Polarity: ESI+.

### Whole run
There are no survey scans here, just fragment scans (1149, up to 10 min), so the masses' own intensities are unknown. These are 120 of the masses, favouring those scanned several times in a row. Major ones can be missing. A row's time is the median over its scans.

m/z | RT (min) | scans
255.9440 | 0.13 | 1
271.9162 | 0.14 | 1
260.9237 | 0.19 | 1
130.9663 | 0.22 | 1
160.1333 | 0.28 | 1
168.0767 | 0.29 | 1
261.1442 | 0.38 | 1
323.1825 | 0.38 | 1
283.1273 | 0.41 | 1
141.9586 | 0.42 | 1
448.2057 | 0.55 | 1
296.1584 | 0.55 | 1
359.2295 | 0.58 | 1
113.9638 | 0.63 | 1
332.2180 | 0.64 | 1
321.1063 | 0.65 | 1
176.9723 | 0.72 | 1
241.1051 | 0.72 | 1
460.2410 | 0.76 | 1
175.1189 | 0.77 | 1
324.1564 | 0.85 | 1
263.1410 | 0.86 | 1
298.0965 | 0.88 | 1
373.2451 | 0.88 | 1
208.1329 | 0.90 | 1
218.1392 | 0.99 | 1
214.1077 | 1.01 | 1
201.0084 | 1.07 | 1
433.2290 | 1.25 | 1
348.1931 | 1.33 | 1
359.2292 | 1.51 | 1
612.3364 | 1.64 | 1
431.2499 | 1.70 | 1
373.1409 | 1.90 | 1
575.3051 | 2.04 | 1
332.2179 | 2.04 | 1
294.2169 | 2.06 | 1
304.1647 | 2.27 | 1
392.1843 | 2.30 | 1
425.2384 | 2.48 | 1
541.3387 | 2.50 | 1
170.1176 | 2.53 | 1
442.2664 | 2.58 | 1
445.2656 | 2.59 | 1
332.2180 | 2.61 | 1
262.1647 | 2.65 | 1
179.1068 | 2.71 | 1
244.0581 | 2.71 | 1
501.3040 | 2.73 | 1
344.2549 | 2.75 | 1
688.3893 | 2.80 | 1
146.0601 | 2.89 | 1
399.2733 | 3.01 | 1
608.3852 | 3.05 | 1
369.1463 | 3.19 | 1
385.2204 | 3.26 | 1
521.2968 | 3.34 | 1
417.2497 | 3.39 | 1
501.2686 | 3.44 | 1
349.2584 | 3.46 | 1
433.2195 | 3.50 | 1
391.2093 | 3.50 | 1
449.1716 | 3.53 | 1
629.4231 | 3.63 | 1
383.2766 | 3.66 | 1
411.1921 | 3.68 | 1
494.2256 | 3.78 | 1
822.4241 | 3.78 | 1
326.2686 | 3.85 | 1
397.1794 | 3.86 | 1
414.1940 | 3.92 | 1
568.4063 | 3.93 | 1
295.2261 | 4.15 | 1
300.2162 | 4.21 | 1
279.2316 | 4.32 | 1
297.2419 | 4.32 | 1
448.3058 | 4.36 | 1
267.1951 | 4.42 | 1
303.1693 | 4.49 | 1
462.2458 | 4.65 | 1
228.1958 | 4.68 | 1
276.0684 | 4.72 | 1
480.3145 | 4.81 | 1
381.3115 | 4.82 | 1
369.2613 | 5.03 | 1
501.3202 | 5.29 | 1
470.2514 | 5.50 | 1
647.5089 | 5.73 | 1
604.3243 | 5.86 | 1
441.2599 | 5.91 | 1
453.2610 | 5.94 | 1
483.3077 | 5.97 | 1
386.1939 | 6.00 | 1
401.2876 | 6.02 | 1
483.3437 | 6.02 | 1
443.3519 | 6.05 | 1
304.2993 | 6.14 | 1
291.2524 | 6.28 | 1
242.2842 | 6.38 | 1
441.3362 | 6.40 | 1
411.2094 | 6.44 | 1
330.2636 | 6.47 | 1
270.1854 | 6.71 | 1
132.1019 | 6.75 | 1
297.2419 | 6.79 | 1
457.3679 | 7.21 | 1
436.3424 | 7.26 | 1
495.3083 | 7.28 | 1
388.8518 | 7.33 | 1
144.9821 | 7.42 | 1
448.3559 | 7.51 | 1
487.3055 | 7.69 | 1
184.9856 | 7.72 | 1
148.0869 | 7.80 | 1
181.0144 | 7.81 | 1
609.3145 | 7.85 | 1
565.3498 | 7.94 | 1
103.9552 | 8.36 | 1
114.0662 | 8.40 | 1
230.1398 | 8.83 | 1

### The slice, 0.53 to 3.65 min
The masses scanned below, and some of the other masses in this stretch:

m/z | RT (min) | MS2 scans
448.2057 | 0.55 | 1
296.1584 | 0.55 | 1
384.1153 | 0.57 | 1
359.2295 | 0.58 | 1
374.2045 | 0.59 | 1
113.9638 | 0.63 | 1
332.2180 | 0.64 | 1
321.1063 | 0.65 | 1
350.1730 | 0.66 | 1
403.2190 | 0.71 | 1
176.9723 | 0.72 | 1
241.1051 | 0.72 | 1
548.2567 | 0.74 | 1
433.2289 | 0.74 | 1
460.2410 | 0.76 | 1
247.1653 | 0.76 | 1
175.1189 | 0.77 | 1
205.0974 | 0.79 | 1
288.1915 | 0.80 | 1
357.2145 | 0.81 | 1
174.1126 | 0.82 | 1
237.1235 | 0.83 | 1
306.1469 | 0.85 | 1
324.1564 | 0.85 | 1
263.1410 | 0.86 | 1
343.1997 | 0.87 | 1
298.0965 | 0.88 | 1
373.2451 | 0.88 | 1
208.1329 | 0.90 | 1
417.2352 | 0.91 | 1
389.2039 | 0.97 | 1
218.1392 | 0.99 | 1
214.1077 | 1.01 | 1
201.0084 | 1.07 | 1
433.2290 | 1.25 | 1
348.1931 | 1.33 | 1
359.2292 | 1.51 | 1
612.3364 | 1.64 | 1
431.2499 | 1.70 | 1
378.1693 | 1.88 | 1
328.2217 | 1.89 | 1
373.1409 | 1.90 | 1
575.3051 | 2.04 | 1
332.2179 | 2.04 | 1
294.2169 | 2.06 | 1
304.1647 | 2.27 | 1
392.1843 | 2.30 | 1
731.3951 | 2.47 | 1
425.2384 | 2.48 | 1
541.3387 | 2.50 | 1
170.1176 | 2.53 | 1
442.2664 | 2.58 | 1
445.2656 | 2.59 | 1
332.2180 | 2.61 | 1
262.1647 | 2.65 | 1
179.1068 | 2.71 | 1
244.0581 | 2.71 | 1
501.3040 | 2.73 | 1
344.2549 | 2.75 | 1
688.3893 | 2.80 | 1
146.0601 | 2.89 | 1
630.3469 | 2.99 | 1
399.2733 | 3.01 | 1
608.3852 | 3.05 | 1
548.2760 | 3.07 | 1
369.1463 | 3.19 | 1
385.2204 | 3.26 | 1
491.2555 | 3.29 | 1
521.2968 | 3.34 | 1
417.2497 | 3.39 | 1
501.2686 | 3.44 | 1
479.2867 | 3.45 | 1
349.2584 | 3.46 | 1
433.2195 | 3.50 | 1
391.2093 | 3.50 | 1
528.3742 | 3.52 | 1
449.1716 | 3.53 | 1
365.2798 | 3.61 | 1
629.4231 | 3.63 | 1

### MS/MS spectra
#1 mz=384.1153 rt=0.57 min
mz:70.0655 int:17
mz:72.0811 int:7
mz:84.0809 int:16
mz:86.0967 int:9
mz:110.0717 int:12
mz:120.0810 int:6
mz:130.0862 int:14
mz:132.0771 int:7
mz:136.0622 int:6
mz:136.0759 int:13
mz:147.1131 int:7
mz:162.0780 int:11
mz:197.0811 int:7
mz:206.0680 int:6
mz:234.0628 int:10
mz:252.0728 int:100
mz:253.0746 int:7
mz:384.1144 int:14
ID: Best structure, with high confidence: S-N6-succinyladenosine, O=C(O)CC(Nc1ncnc2c1ncn2C1OC(CO)C(O)C1O)C(=O)O (C14H17N5O8, [M+H]+). Confidence 0.93. Likely class: Purine nucleosides.
Peak formulas, by exact mass: 384.1144 C14H18N5O8+ (precursor) | 252.0728 C9H10N5O4+ (*n1cnc2c(NC(CC(=O)O)C(=O)O)ncnc21) | 234.0628 C9H8N5O3+ | 206.0680 C8H8N5O2+ | 197.0811 C10H13O4+ | 162.0780 C7H8N5+ | 136.0759 C8H10NO+ | 136.0622 C5H6N5+ protonated adenine | 132.0771 C4H10N3O2+ | 130.0862 C6H12NO2+ | 120.0810 C8H10N+ | 110.0717 C5H8N3+ | 86.0967 C5H12N+ | 84.0809 C5H10N+ | 72.0811 C4H10N+ | 70.0655 C4H8N+
Structure candidates for C14H17N5O8 [M+H]+, most likely first: S-N6-succinyladenosine, O=C(O)CC(Nc1ncnc2c1ncn2C1OC(CO)C(O)C1O)C(=O)O: 93% | none of these: 7%

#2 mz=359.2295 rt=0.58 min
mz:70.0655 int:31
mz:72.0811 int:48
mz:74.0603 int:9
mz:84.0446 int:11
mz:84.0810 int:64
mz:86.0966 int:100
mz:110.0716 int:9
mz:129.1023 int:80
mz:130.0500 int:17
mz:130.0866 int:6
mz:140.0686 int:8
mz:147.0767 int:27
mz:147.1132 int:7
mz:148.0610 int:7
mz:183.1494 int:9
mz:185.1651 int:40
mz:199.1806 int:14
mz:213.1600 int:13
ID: C16H31N4O5+; most likely C16H30N4O5 as [M+H]+. No structure assigned. Confidence 0.98. Likely class: Polypeptides.
Peak formulas, by exact mass: 213.1600 C11H21N2O2+ | 199.1806 C11H23N2O+ | 185.1651 C10H21N2O+ | 183.1494 C10H19N2O+ | 148.0610 C5H10NO4+ | 147.1132 C6H15N2O2+ | 147.0767 C5H11N2O3+ | 130.0866 C6H12NO2+ | 130.0500 C5H8NO3+ | 129.1023 C6H13N2O+ | 110.0716 C5H8N3+ | 86.0966 C5H12N+ | 84.0810 C5H10N+ | 84.0446 C4H6NO+ | 74.0603 C3H8NO+ | 72.0811 C4H10N+ | 70.0655 C4H8N+

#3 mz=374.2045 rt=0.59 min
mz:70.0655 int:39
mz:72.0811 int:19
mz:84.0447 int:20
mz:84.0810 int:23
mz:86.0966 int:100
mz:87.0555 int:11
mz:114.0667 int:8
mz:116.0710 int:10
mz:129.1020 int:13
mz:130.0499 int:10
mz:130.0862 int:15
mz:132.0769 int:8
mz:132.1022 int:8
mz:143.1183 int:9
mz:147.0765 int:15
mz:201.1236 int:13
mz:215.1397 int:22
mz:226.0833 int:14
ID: C15H28N5O6+; most likely C15H27N5O6 as [M+H]+. No structure assigned. Confidence 0.98. Likely class: Polypeptides.
Peak formulas, by exact mass: 226.0833 C9H12N3O4+ | 215.1397 C10H19N2O3+ | 201.1236 C9H17N2O3+ | 147.0765 C5H11N2O3+ | 143.1183 C7H15N2O+ | 132.1022 C6H14NO2+ | 132.0769 C4H10N3O2+ | 130.0862 C6H12NO2+ | 130.0499 C5H8NO3+ | 129.1020 C6H13N2O+ | 116.0710 C5H10NO2+ | 114.0667 C4H8N3O+ | 87.0555 C3H7N2O+ | 86.0966 C5H12N+ | 84.0810 C5H10N+ | 84.0447 C4H6NO+ | 72.0811 C4H10N+ | 70.0655 C4H8N+

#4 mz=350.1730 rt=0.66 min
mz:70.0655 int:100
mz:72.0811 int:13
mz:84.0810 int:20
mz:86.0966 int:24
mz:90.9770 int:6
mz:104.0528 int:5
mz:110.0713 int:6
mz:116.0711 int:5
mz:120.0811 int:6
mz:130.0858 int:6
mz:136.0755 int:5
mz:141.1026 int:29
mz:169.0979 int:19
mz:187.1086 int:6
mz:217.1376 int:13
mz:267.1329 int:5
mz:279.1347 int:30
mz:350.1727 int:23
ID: C17H24N3O5+; most likely C17H23N3O5 as [M+H]+. No structure assigned. Confidence 0.93.
Peak formulas, by exact mass: 350.1727 C17H24N3O5+ (precursor) | 279.1347 C14H19N2O4+ (loss of C3H5NO) | 187.1086 C8H15N2O3+ | 169.0979 C8H13N2O2+ | 141.1026 C7H13N2O+ | 136.0755 C8H10NO+ | 130.0858 C6H12NO2+ | 120.0811 C8H10N+ | 116.0711 C5H10NO2+ | 110.0713 C5H8N3+ | 86.0966 C5H12N+ | 84.0810 C5H10N+ | 72.0811 C4H10N+ | 70.0655 C4H8N+
Structure candidates for C17H23N3O5 [M+H]+, most likely first: Ala-Pro-Tyr, CC(N)C(=O)N1CCCC1C(=O)NC(Cc1ccc(O)cc1)C(=O)O: 10% | none of these: 90%

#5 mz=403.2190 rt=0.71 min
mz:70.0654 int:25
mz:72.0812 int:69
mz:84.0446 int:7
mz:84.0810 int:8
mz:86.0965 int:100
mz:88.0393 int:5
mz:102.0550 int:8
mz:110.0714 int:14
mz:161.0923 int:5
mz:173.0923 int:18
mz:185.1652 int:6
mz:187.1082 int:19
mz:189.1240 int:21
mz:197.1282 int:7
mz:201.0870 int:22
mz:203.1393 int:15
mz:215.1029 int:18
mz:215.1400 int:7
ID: C17H31N4O7+; most likely C17H30N4O7 as [M+H]+. No structure assigned. Confidence 0.94.
Peak formulas, by exact mass: 215.1400 C10H19N2O3+ | 215.1029 C9H15N2O4+ | 203.1393 C9H19N2O3+ | 201.0870 C8H13N2O4+ | 197.1282 C10H17N2O2+ | 189.1240 C8H17N2O3+ | 187.1082 C8H15N2O3+ | 185.1652 C10H21N2O+ | 173.0923 C7H13N2O3+ | 161.0923 C6H13N2O3+ | 110.0714 C5H8N3+ | 102.0550 C4H8NO2+ | 88.0393 C3H6NO2+ | 86.0965 C5H12N+ | 84.0810 C5H10N+ | 84.0446 C4H6NO+ | 72.0812 C4H10N+ | 70.0654 C4H8N+

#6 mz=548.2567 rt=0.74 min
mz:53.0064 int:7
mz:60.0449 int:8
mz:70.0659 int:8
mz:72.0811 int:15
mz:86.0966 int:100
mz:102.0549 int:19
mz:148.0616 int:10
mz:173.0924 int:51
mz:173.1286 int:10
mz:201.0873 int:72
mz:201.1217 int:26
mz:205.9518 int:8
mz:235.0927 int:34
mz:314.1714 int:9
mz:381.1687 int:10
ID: C22H38N5O11+; most likely C22H37N5O11 as [M+H]+. No structure assigned. Confidence 0.99.
Peak formulas, by exact mass: 314.1714 C14H24N3O5+ | 235.0927 C8H15N2O6+ | 201.0873 C8H13N2O4+ | 173.1286 C8H17N2O2+ | 173.0924 C7H13N2O3+ | 102.0549 C4H8NO2+ | 86.0966 C5H12N+ | 72.0811 C4H10N+ | 70.0659 C4H8N+ | 60.0449 C2H6NO+

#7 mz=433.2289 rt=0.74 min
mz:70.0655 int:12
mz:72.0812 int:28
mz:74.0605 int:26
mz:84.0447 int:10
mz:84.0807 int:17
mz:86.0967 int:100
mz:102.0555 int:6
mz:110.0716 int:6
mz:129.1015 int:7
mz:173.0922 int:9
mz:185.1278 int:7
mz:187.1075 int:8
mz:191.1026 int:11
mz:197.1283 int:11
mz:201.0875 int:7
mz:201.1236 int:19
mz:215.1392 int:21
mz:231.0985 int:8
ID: C18H33N4O8+; most likely C18H32N4O8 as [M+H]+. No structure assigned. Confidence 0.96.
Peak formulas, by exact mass: 231.0985 C9H15N2O5+ | 215.1392 C10H19N2O3+ | 201.1236 C9H17N2O3+ | 201.0875 C8H13N2O4+ | 197.1283 C10H17N2O2+ | 191.1026 C7H15N2O4+ | 187.1075 C8H15N2O3+ | 185.1278 C9H17N2O2+ | 173.0922 C7H13N2O3+ | 129.1015 C6H13N2O+ | 110.0716 C5H8N3+ | 102.0555 C4H8NO2+ | 86.0967 C5H12N+ | 84.0807 C5H10N+ | 84.0447 C4H6NO+ | 74.0605 C3H8NO+ | 72.0812 C4H10N+ | 70.0655 C4H8N+

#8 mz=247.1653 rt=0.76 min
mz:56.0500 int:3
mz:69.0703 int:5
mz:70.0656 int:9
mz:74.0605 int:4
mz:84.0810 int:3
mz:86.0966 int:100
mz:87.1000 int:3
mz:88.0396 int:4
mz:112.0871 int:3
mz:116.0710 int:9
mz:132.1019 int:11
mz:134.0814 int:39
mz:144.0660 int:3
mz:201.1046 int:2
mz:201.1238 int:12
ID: Composition C11H23N2O4+; not identified further. Confidence 1.00. Likely class: Carboxylic acids and derivatives.
Peak formulas, by exact mass: 201.1238 C9H17N2O3+ (loss of C2H6O) | 134.0814 C5H12NO3+ | 132.1019 C6H14NO2+ | 116.0710 C5H10NO2+ | 88.0396 C3H6NO2+ | 86.0966 C5H12N+ | 70.0656 C4H8N+ | 69.0703 C5H9+

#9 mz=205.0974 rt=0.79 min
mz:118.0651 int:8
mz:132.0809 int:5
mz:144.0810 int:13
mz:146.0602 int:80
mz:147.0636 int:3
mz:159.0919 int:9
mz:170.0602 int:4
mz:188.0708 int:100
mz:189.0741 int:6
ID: Putatively Tryptophan (C11H12N2O2, [M+H]+): NC(Cc1c[nH]c2ccccc12)C(=O)O The isomer O=C(O)CNCc1c[nH]c2ccccc12 fits about as well. (Organoheterocyclic compounds > Indoles and derivatives).
Peak formulas, by exact mass: 188.0708 C11H10NO2+ (loss of NH3) | 170.0602 C11H8NO+ (loss of H2O + NH3) | 159.0919 C10H11N2+ (loss of CH2O2) | 146.0602 C9H8NO+ (loss of C2H5NO) | 144.0810 C10H10N+ (loss of CH3NO2) | 132.0809 C9H10N+ (loss of C2H3NO2) | 118.0651 C8H8N+ (loss of C3H5NO2)

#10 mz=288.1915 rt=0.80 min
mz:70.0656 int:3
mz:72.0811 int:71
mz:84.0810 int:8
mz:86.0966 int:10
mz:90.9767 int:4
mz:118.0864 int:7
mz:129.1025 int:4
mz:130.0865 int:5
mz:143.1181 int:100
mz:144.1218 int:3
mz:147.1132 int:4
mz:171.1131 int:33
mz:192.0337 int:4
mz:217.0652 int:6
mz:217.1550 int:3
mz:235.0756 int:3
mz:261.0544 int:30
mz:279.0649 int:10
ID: C13H26N3O4+; most likely C13H25N3O4 as [M+H]+. No structure assigned. Confidence 0.94.
Peak formulas, by exact mass: 171.1131 C8H15N2O2+ | 143.1181 C7H15N2O+ | 130.0865 C6H12NO2+ | 118.0864 C5H12NO2+ | 86.0966 C5H12N+ | 84.0810 C5H10N+ | 72.0811 C4H10N+
Structure candidates for C13H25N3O4 [M+H]+, most likely first: Ala-Val-Val, CC(N)C(=O)NC(C(=O)NC(C(=O)O)C(C)C)C(C)C: 35% | Val-Ala-Val, CC(NC(=O)C(N)C(C)C)C(=O)NC(C(=O)O)C(C)C: 4% | none of these: 61%

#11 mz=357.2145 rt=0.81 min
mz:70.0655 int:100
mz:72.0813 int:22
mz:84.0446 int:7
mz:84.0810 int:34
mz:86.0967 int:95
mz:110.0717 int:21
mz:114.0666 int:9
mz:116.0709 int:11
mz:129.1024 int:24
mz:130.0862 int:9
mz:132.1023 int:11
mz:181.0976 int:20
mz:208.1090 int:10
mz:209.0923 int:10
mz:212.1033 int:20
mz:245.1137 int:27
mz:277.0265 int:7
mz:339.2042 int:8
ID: C16H29N4O5+; most likely C16H28N4O5 as [M+H]+. No structure assigned. Confidence 0.97.
Peak formulas, by exact mass: 339.2042 C16H27N4O4+ (loss of H2O) | 245.1137 C10H17N2O5+ | 212.1033 C9H14N3O3+ | 209.0923 C10H13N2O3+ | 208.1090 C10H14N3O2+ | 181.0976 C9H13N2O2+ | 132.1023 C6H14NO2+ | 130.0862 C6H12NO2+ | 129.1024 C6H13N2O+ | 116.0709 C5H10NO2+ | 114.0666 C4H8N3O+ | 110.0717 C5H8N3+ | 86.0967 C5H12N+ | 84.0810 C5H10N+ | 84.0446 C4H6NO+ | 72.0813 C4H10N+ | 70.0655 C4H8N+

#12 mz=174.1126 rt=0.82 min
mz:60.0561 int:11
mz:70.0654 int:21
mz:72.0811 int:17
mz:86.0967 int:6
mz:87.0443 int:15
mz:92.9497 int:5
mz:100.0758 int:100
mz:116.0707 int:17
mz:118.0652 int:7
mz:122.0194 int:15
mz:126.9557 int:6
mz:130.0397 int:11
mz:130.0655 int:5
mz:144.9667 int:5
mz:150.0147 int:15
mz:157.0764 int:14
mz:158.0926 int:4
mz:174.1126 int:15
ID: C8H16NO3+; most likely C8H15NO3 as [M+H]+. No structure assigned. Confidence 0.98.
Peak formulas, by exact mass: 174.1126 C8H16NO3+ (precursor) | 116.0707 C5H10NO2+ (loss of C3H6O) | 100.0758 C5H10NO+ (loss of C3H6O2) | 87.0443 C4H7O2+ (loss of C4H9NO) | 86.0967 C5H12N+ (loss of C3H4O3) | 72.0811 C4H10N+ | 70.0654 C4H8N+
Structure candidates for C8H15NO3 [M+H]+, most likely first: methyl 3-morpholin-4-ylpropanoate, COC(=O)CCN1CCOCC1: 39% | 1-hydroxy-4-morpholin-4-ylbutan-2-one, O=C(CO)CCN1CCOCC1: 6% | none of these: 55%

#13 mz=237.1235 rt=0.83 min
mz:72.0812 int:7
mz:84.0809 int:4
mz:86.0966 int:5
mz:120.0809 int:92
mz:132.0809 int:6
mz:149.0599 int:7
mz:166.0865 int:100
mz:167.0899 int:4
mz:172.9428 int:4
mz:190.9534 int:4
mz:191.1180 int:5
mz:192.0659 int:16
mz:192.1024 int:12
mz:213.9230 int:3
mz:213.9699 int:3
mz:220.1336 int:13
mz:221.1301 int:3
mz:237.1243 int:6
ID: Composition C12H17N2O3+; not identified further. Confidence 1.00. Likely class: Carboxylic acids and derivatives.
Peak formulas, by exact mass: 237.1243 C12H17N2O3+ (precursor) | 192.1024 C11H14NO2+ (loss of CH3NO) | 192.0659 C10H10NO3+ (loss of C2H7N) | 191.1180 C11H15N2O+ (loss of CH2O2) | 166.0865 C9H12NO2+ (loss of C3H5NO) | 149.0599 C9H9O2+ (loss of C3H8N2O) | 132.0809 C9H10N+ | 120.0809 C8H10N+ | 86.0966 C5H12N+ | 72.0812 C4H10N+
Structure candidates for C12H16N2O3 [M+H]+, most likely first: Ala-phe, CC(N)C(=O)NC(Cc1ccccc1)C(=O)O: 29% | 2-(ethylcarbamoylamino)-3-phenylpropanoic acid, CCNC(=O)NC(Cc1ccccc1)C(=O)O: 8% | beta-Ala-Phe, NCCC(=O)NC(Cc1ccccc1)C(=O)O: 3% | none of these: 60%

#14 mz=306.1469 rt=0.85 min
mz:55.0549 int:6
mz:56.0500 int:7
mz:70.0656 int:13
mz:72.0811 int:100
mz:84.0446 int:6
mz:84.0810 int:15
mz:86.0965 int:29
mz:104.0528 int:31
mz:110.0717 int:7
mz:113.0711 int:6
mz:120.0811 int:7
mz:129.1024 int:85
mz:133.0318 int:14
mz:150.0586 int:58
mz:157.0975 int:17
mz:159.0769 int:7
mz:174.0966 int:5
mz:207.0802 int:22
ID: C12H24N3O4S+; most likely C12H23N3O4S as [M+H]+. No structure assigned. Confidence 0.99. Likely class: Carboxylic acids and derivatives.
Peak formulas, by exact mass: 207.0802 C7H15N2O3S+ (loss of C5H9NO) | 159.0769 C6H11N2O3+ | 157.0975 C7H13N2O2+ | 150.0586 C5H12NO2S+ | 133.0318 C5H9O2S+ | 129.1024 C6H13N2O+ | 120.0811 C8H10N+ | 113.0711 C5H9N2O+ | 110.0717 C5H8N3+ | 104.0528 C4H10NS+ | 86.0965 C5H12N+ | 84.0810 C5H10N+ | 84.0446 C4H6NO+ | 72.0811 C4H10N+ | 70.0656 C4H8N+ | 56.0500 C3H6N+ | 55.0549 C4H7+
Structure candidates for C12H23N3O4S [M+H]+, most likely first: Val-Gly-Met, CSCCC(NC(=O)CNC(=O)C(N)C(C)C)C(=O)O: 23% | Gly-Val-Met, CSCCC(NC(=O)C(NC(=O)CN)C(C)C)C(=O)O: 10% | none of these: 67%

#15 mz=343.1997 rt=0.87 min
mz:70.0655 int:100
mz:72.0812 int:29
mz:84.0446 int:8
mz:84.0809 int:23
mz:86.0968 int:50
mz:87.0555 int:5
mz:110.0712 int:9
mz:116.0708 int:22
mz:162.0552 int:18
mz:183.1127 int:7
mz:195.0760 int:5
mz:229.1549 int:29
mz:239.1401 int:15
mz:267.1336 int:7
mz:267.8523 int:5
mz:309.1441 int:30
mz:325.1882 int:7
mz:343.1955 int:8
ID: C15H27N4O5+; most likely C15H26N4O5 as [M+H]+. No structure assigned. Confidence 0.93.
Peak formulas, by exact mass: 343.1955 C15H27N4O5+ (precursor) | 325.1882 C15H25N4O4+ (loss of H2O) | 267.1336 C13H19N2O4+ (loss of C2H8N2O) | 239.1401 C12H19N2O3+ | 229.1549 C11H21N2O3+ | 195.0760 C9H11N2O3+ | 183.1127 C9H15N2O2+ | 162.0552 C9H8NO2+ | 116.0708 C5H10NO2+ | 110.0712 C5H8N3+ | 87.0555 C3H7N2O+ | 86.0968 C5H12N+ | 84.0809 C5H10N+ | 84.0446 C4H6NO+ | 72.0812 C4H10N+ | 70.0655 C4H8N+

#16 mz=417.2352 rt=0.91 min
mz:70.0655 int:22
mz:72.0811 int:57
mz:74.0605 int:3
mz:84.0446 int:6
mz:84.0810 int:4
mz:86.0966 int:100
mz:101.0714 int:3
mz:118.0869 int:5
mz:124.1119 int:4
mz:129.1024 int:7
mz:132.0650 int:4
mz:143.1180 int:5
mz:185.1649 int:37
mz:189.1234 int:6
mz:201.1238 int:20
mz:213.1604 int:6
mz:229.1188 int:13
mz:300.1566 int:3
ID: C18H33N4O7+; most likely C18H32N4O7 as [M+H]+. No structure assigned. Confidence 0.90.
Peak formulas, by exact mass: 229.1188 C10H17N2O4+ | 213.1604 C11H21N2O2+ | 201.1238 C9H17N2O3+ | 189.1234 C8H17N2O3+ | 185.1649 C10H21N2O+ | 143.1180 C7H15N2O+ | 132.0650 C5H10NO3+ | 129.1024 C6H13N2O+ | 118.0869 C5H12NO2+ | 86.0966 C5H12N+ | 84.0446 C4H6NO+ | 72.0811 C4H10N+ | 70.0655 C4H8N+

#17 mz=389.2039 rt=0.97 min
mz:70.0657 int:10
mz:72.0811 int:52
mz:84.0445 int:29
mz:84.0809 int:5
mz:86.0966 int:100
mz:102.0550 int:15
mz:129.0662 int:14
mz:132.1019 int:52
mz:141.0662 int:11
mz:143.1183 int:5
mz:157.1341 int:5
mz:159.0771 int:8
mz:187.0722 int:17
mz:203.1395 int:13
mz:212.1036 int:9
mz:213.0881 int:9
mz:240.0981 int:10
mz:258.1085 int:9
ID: C16H29N4O7+; most likely C16H28N4O7 as [M+H]+. No structure assigned. Confidence 0.98.
Peak formulas, by exact mass: 258.1085 C10H16N3O5+ | 240.0981 C10H14N3O4+ | 213.0881 C9H13N2O4+ | 212.1036 C9H14N3O3+ | 203.1395 C9H19N2O3+ | 187.0722 C7H11N2O4+ | 159.0771 C6H11N2O3+ | 157.1341 C8H17N2O+ | 143.1183 C7H15N2O+ | 141.0662 C6H9N2O2+ | 132.1019 C6H14NO2+ | 129.0662 C5H9N2O2+ | 102.0550 C4H8NO2+ | 86.0966 C5H12N+ | 84.0809 C5H10N+ | 84.0445 C4H6NO+ | 72.0811 C4H10N+ | 70.0657 C4H8N+
Structure candidates for C16H28N4O7 [M+H]+, most likely first: Gln-Glu-Ile, CCC(C)C(NC(=O)C(CCC(=O)O)NC(=O)C(N)CCC(N)=O)C(=O)O: 6% | Glu-Gln-Ile, CCC(C)C(NC(=O)C(CCC(N)=O)NC(=O)C(N)CCC(=O)O)C(=O)O: 4% | none of these: 90%

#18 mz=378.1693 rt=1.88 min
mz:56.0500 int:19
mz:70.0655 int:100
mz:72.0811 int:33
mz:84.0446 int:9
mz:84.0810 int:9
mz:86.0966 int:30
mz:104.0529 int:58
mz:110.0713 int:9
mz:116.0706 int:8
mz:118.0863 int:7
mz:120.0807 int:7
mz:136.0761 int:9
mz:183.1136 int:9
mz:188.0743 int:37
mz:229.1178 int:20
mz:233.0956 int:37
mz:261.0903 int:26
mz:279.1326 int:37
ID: Tentative composition C15H28N3O6S+. This spectrum alone may not be enough to confirm it. Confidence 0.54.
Peak formulas, by exact mass: 261.0903 C10H17N2O4S+ | 233.0956 C9H17N2O3S+ | 229.1178 C10H17N2O4+ | 188.0743 C8H14NO2S+ | 183.1136 C9H15N2O2+ | 136.0761 C8H10NO+ | 120.0807 C8H10N+ | 118.0863 C5H12NO2+ | 116.0706 C5H10NO2+ | 110.0713 C5H8N3+ | 104.0529 C4H10NS+ | 86.0966 C5H12N+ | 84.0810 C5H10N+ | 84.0446 C4H6NO+ | 72.0811 C4H10N+ | 70.0655 C4H8N+ | 56.0500 C3H6N+
Structure candidates for C15H27N3O6S [M+H]+, most likely first: Glu-Val-Met, CSCCC(NC(=O)C(NC(=O)C(N)CCC(=O)O)C(C)C)C(=O)O: 8% | Val-Glu-Met, CSCCC(NC(=O)C(CCC(=O)O)NC(=O)C(N)C(C)C)C(=O)O: 7% | none of these: 85%

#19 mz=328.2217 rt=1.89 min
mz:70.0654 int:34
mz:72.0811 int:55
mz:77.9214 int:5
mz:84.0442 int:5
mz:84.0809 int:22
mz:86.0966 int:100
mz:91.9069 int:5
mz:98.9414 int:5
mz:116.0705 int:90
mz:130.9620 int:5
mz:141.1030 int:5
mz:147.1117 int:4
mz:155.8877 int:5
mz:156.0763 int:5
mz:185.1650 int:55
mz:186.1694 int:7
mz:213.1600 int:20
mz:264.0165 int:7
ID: C16H30N3O4+; most likely C16H29N3O4 as [M+H]+. No structure assigned. Confidence 0.97. Likely class: Carboxylic acids and derivatives.
Peak formulas, by exact mass: 213.1600 C11H21N2O2+ | 185.1650 C10H21N2O+ | 156.0763 C6H10N3O2+ | 141.1030 C7H13N2O+ | 116.0705 C5H10NO2+ | 86.0966 C5H12N+ | 84.0809 C5H10N+ | 84.0442 C4H6NO+ | 72.0811 C4H10N+ | 70.0654 C4H8N+
Structure candidates for C16H29N3O4 [M+H]+, most likely first: Ile-Val-Pro, CCC(C)C(N)C(=O)NC(C(=O)N1CCCC1C(=O)O)C(C)C: 10% | Val-Ile-Pro, CCC(C)C(NC(=O)C(N)C(C)C)C(=O)N1CCCC1C(=O)O: 8% | Leu-Val-Pro, CC(C)CC(N)C(=O)NC(C(=O)N1CCCC1C(=O)O)C(C)C: 6% | Val-Leu-Pro, CC(C)CC(NC(=O)C(N)C(C)C)C(=O)N1CCCC1C(=O)O: 4% | none of these: 72%

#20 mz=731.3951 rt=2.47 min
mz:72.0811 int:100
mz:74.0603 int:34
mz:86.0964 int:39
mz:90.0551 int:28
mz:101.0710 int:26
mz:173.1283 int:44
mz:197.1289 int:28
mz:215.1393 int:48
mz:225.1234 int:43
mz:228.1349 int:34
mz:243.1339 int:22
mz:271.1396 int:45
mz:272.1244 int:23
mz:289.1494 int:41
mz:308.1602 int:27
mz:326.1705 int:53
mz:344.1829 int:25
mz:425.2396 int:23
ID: Tentative composition C36H55N6O10+. This ion alone may not settle the call. Confidence 0.58.
Peak formulas, by exact mass: 344.1829 C15H26N3O6+ | 326.1705 C15H24N3O5+ | 308.1602 C15H22N3O4+ | 272.1244 C11H18N3O5+ | 243.1339 C11H19N2O4+ | 228.1349 C10H18N3O3+ | 225.1234 C11H17N2O3+ | 215.1393 C10H19N2O3+ | 197.1289 C10H17N2O2+ | 173.1283 C8H17N2O2+ | 101.0710 C4H9N2O+ | 90.0551 C3H8NO2+ | 86.0964 C5H12N+ | 74.0603 C3H8NO+ | 72.0811 C4H10N+

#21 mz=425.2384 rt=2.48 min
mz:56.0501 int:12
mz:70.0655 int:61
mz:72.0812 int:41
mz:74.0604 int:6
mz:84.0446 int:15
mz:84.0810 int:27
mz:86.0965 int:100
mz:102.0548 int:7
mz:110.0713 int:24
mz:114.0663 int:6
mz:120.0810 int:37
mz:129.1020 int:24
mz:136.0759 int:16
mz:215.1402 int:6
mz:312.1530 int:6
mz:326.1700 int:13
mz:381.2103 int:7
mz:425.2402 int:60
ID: By mass alone: 136.0759 C8H10NO+, 120.0810 C8H10N+, 114.0663 C4H8N3O+, 110.0713 C5H8N3+, 102.0548 C4H8NO2+, 86.0965 C5H12N+, 84.0810 C5H10N+, 84.0446 C4H6NO+, 74.0604 C3H8NO+, 72.0812 C4H10N+, 70.0655 C4H8N+, 56.0501 C3H6N+. Possible markers: 136.0759 (tyrosine immonium), 120.0810 (phenylalanine immonium), 110.0713 (histidine immonium).

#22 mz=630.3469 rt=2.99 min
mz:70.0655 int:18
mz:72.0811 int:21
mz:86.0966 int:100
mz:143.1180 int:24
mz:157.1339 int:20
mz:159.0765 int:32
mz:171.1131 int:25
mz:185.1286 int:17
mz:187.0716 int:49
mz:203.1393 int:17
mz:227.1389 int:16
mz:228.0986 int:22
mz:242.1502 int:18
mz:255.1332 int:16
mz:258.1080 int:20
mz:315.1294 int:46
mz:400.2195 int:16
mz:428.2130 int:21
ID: C27H48N7O10+; most likely C27H47N7O10 as [M+H]+. No structure assigned. Confidence 0.90.
Peak formulas, by exact mass: 428.2130 C18H30N5O7+ | 258.1080 C10H16N3O5+ | 242.1502 C11H20N3O3+ | 227.1389 C11H19N2O3+ | 203.1393 C9H19N2O3+ | 187.0716 C7H11N2O4+ | 185.1286 C9H17N2O2+ | 171.1131 C8H15N2O2+ | 159.0765 C6H11N2O3+ | 157.1339 C8H17N2O+ | 143.1180 C7H15N2O+ | 86.0966 C5H12N+ | 72.0811 C4H10N+ | 70.0655 C4H8N+

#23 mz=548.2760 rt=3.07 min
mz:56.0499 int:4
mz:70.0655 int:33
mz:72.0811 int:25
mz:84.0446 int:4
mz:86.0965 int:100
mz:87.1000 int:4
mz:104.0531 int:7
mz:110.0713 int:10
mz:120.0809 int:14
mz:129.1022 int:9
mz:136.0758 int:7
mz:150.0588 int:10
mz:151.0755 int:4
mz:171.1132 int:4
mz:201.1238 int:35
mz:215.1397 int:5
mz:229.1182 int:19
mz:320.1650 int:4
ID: By mass alone: 136.0758 C8H10NO+, 120.0809 C8H10N+, 110.0713 C5H8N3+, 86.0965 C5H12N+, 72.0811 C4H10N+, 70.0655 C4H8N+. Possible markers: 86.0965 (leucine or isoleucine immonium), 70.0655 (proline immonium). Ranked ion formulas (unconfirmed): C31H38N3O6+ 0.30.

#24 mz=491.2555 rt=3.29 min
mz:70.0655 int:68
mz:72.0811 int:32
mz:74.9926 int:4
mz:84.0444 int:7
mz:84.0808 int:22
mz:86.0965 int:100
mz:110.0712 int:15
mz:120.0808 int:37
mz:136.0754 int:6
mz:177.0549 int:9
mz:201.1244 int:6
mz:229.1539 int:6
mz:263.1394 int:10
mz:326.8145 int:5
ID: By mass alone: 120.0808 C8H10N+, 110.0712 C5H8N3+, 86.0965 C5H12N+, 84.0808 C5H10N+, 84.0444 C4H6NO+, 72.0811 C4H10N+, 70.0655 C4H8N+. Possible markers: 120.0808 (phenylalanine immonium), 110.0712 (histidine immonium), 86.0965 (leucine or isoleucine immonium).

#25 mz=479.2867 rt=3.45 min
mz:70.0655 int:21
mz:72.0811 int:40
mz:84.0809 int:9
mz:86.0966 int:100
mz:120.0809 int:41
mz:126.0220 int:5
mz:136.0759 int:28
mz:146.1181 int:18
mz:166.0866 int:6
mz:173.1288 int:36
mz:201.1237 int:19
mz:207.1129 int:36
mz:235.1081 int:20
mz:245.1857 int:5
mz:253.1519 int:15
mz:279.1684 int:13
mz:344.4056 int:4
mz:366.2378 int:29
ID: C24H39N4O6+; most likely C24H38N4O6 as [M+H]+. No structure assigned. Confidence 0.95.
Peak formulas, by exact mass: 366.2378 C19H32N3O4+ | 245.1857 C12H25N2O3+ | 235.1081 C12H15N2O3+ | 207.1129 C11H15N2O2+ | 201.1237 C9H17N2O3+ | 173.1288 C8H17N2O2+ | 166.0866 C9H12NO2+ | 146.1181 C7H16NO2+ | 136.0759 C8H10NO+ | 120.0809 C8H10N+ | 86.0966 C5H12N+ | 84.0809 C5H10N+ | 72.0811 C4H10N+ | 70.0655 C4H8N+

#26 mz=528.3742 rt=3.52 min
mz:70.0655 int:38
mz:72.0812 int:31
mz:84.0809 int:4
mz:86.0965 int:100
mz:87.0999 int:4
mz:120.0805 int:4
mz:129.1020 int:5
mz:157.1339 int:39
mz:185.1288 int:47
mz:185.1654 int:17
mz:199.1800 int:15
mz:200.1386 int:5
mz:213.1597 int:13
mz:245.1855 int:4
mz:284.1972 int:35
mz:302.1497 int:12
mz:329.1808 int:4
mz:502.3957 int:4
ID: C26H50N5O6+; most likely C26H49N5O6 as [M+H]+. No structure assigned. Confidence 0.98.
Peak formulas, by exact mass: 329.1808 C14H25N4O5+ | 284.1972 C14H26N3O3+ | 245.1855 C12H25N2O3+ | 213.1597 C11H21N2O2+ | 200.1386 C9H18N3O2+ | 199.1800 C11H23N2O+ | 185.1654 C10H21N2O+ | 185.1288 C9H17N2O2+ | 157.1339 C8H17N2O+ | 129.1020 C6H13N2O+ | 120.0805 C8H10N+ | 86.0965 C5H12N+ | 84.0809 C5H10N+ | 72.0812 C4H10N+ | 70.0655 C4H8N+

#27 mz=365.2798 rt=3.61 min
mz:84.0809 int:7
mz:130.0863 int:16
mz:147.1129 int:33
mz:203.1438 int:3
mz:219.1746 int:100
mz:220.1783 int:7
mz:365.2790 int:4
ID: C21H37N2O3+; most likely C21H36N2O3 as [M+H]+. No structure assigned. Confidence 0.99. Likely class: Carboxylic acids and derivatives.
Peak formulas, by exact mass: 365.2790 C21H37N2O3+ (precursor) | 219.1746 C15H23O+ | 147.1129 C6H15N2O2+ | 130.0863 C6H12NO2+ | 84.0809 C5H10N+
Structure candidates for C21H36N2O3 [M+H]+, most likely first: CC(C)(C)c1cc(CNCCCCC(N)C(=O)O)cc(C(C)(C)C)c1O (in silico): 20% | none of these: 80%

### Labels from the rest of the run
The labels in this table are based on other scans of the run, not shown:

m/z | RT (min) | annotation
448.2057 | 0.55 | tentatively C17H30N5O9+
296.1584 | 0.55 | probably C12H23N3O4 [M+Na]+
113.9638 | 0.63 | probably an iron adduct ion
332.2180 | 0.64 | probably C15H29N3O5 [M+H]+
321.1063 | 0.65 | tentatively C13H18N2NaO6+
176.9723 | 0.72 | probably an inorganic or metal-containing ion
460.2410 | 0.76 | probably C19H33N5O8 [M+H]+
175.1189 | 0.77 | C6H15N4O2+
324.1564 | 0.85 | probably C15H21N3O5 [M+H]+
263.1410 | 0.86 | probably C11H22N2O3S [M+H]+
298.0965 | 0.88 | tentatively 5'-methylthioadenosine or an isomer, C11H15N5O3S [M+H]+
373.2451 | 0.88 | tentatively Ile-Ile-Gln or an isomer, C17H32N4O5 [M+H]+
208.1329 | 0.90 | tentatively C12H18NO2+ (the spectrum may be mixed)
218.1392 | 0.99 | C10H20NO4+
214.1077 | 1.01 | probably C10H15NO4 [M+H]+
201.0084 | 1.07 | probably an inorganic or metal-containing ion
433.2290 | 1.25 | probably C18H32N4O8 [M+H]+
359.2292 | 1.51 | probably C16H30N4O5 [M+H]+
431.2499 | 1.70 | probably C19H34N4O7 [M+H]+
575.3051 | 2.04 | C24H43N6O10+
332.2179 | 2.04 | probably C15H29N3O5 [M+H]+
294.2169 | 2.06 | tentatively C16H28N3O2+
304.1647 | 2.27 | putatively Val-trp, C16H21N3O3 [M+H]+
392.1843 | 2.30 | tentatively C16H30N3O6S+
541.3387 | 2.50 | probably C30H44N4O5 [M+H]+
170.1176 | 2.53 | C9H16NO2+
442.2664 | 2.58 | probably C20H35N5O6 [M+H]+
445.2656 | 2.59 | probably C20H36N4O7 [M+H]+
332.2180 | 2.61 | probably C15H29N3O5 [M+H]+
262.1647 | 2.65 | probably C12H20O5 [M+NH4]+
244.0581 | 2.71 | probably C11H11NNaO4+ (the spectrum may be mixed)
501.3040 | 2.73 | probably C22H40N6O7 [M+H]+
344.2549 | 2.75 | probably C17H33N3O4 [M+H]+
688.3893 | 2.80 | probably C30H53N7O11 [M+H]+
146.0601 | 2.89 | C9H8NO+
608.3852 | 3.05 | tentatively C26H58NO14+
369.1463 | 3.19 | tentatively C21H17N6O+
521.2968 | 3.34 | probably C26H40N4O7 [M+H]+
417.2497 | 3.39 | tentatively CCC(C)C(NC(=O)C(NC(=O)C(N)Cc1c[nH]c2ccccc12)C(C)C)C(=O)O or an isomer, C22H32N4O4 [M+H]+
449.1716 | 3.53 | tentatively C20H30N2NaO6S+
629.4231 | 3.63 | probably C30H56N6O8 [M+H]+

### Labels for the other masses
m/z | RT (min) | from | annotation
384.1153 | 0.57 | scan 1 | S-N6-succinyladenosine, C14H17N5O8 [M+H]+
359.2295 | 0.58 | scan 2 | probably C16H30N4O5 [M+H]+
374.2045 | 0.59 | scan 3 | probably C15H27N5O6 [M+H]+
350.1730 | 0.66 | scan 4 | probably C17H23N3O5 [M+H]+
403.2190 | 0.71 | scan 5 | probably C17H30N4O7 [M+H]+
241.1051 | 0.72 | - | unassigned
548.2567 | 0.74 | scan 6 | probably C22H37N5O11 [M+H]+
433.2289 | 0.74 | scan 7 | probably C18H32N4O8 [M+H]+
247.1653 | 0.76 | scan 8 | C11H23N2O4+
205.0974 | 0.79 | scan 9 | putatively Tryptophan or an isomer, C11H12N2O2 [M+H]+
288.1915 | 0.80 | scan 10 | probably C13H25N3O4 [M+H]+
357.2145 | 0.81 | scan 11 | probably C16H28N4O5 [M+H]+
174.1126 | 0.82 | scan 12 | probably C8H15NO3 [M+H]+
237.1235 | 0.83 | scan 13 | C12H17N2O3+
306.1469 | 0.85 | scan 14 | probably C12H23N3O4S [M+H]+
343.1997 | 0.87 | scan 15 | probably C15H26N4O5 [M+H]+
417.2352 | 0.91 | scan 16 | probably C18H32N4O7 [M+H]+
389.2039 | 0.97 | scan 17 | probably C16H28N4O7 [M+H]+
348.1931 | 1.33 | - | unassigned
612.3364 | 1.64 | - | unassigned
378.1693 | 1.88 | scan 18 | tentatively C15H28N3O6S+
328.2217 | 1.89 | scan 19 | probably C16H29N3O4 [M+H]+
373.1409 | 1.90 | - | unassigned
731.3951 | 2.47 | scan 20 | tentatively C36H55N6O10+
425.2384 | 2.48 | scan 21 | unassigned
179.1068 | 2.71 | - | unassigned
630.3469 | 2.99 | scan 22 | probably C27H47N7O10 [M+H]+
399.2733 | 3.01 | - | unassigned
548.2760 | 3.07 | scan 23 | unassigned
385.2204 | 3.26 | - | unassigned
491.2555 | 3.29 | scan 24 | unassigned
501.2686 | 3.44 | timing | probably [M+Na]+ of the molecule that gives 479.2867 (C24H38N4O6)
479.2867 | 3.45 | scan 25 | probably C24H38N4O6 [M+H]+
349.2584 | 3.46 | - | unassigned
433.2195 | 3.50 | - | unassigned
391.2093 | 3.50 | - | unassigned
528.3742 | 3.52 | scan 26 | probably C26H49N5O6 [M+H]+
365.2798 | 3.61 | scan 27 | probably C21H36N2O3 [M+H]+

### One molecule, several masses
- At 3.45 min, 2 masses probably come from one molecule, C24H38N4O6: 479.2867 [M+H]+ and 501.2686 [M+Na]+.